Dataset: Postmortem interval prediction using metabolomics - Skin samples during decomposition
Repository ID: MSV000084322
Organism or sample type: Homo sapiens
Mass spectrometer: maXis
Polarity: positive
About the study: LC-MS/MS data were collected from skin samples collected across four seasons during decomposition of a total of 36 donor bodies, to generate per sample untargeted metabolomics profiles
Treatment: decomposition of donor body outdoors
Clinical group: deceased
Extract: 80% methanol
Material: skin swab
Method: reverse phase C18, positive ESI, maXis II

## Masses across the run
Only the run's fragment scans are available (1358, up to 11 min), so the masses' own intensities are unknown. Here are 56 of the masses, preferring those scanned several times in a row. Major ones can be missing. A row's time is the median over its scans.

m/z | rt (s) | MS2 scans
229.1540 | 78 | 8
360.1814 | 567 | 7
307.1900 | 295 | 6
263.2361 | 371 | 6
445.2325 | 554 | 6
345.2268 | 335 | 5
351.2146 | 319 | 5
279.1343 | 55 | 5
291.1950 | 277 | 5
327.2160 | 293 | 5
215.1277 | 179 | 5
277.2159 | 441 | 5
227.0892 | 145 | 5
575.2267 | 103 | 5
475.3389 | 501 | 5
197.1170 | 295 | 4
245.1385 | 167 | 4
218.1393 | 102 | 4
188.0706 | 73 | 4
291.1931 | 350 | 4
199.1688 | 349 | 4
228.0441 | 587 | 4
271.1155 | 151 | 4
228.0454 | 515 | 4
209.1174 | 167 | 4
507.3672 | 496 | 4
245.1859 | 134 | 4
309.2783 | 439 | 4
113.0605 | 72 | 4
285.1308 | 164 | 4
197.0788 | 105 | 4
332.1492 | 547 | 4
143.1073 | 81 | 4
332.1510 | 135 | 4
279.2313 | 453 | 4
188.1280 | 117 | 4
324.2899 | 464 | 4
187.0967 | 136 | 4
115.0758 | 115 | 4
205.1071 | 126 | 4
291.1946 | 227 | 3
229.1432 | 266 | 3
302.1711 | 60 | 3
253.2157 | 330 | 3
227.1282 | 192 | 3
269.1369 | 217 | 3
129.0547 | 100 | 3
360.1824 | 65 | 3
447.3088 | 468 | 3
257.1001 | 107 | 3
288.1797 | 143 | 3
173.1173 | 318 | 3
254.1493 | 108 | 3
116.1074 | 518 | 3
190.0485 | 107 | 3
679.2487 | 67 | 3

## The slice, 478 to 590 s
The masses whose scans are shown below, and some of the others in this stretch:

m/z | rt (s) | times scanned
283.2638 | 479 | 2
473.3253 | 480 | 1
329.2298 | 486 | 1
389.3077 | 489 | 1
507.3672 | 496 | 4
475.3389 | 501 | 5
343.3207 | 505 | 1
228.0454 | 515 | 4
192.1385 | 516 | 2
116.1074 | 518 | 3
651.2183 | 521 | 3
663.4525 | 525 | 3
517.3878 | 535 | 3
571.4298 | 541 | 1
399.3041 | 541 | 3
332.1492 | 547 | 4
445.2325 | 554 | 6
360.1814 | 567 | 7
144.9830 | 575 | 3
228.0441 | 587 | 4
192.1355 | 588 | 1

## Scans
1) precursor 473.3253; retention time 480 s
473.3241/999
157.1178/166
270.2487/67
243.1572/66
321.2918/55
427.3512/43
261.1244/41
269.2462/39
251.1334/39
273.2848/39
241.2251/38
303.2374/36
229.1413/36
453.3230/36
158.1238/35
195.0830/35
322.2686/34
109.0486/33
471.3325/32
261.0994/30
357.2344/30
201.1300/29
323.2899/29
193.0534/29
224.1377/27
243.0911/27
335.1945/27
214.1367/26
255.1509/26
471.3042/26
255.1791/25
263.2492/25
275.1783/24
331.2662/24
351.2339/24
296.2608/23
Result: Losses from the precursor: HF to 453.3230, C8H13NO5 to 270.2487. No formula scored well. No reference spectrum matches.

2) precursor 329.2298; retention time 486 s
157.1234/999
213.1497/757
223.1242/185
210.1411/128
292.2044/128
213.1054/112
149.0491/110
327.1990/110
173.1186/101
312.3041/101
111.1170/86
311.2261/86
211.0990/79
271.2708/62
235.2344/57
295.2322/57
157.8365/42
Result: Low-mass fragments fit 111.1170 C8H15+. Formula candidates: C18H33O5+ 0.29. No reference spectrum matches.

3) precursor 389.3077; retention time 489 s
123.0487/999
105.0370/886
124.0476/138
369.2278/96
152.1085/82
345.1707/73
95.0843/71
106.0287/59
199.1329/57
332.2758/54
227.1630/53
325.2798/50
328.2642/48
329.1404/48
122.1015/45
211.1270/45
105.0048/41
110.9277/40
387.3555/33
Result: Low-mass fragments fit 152.1085 C9H14NO+. Formula candidates: C22H45O3S+ 0.20. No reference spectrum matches.

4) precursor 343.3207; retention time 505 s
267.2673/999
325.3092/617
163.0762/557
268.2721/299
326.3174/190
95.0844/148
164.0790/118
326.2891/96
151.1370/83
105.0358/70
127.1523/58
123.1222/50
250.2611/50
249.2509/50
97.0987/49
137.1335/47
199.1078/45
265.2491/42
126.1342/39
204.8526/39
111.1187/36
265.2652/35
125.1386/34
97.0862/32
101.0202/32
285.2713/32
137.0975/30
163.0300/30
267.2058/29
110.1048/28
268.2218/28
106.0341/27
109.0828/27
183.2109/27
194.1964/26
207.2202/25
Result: C21H43O3+; most likely C21H42O3 as [M+H]+. No structure assigned. Estimated probability 0.93. Class: Fatty Acyls.
Peaks:
- m/z 95.0844 C7H11+
- m/z 137.1335 C10H17+
- m/z 267.2673 C18H35O+ (C3H8O2 lost)
- m/z 325.3092 C21H41O2+ (H2O lost)
Ranked candidates for C21H42O3 [M+H]+:
- Propylene glycol monostearate, CCCCCCCCCCCCCCCCCC(=O)OCC(C)O: 50%
- something else: 50%

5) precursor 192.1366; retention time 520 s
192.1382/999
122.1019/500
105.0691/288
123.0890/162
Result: Ion formula C12H18NO+; adduct and structure open. A better scan would help confirm this.

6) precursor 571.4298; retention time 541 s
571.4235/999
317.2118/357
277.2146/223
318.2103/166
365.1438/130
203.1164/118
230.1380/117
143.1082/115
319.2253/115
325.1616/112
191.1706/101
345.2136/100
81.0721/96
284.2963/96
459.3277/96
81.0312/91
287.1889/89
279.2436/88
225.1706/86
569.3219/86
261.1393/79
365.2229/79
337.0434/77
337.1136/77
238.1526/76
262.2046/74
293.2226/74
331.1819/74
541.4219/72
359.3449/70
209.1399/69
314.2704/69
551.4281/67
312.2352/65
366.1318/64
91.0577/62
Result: Losses from the precursor: HF to 551.4281, CH2O to 541.4219. Low-mass fragments fit 143.1082 C8H15O2+. No formula scored well. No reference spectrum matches.

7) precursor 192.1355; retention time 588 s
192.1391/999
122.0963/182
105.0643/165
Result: [M+H]+ of C12H17NO; a weak lead is C4 0 N-Acyl 2-phenylethylamine, CCCC(=O)NCCc1ccccc1 or something close to it. A better scan would help confirm this. Estimated probability 0.56.
Peaks:
- m/z 122.0963 C8H12N+ (C4H6O lost)
- m/z 192.1391 C12H18NO+ precursor
Ranked candidates for C12H17NO [M+H]+:
- C4 0 N-Acyl 2-phenylethylamine, CCCC(=O)NCCc1ccccc1: 44%
- N-Phenethylisobutyramide, CC(C)C(=O)NCCc1ccccc1: 14%
- something else: 42%

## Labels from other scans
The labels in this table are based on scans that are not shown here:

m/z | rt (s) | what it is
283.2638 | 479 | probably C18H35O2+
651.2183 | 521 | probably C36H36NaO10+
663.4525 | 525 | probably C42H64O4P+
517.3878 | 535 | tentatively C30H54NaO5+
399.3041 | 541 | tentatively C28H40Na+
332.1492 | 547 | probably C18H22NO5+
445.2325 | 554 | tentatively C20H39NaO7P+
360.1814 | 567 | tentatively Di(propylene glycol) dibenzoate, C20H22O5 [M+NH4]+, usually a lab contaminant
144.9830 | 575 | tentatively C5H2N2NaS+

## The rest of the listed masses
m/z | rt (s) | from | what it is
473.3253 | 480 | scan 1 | unassigned
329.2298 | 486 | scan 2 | unassigned
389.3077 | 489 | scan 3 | unassigned
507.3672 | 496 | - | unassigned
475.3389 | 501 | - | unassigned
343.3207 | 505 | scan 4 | probably C21H42O3 [M+H]+
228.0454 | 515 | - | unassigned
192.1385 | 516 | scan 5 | probably C12H18NO+
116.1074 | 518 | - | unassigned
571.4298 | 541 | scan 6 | unassigned
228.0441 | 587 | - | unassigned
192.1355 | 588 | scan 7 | tentatively C4 0 N-Acyl 2-phenylethylamine or an isomer, C12H17NO [M+H]+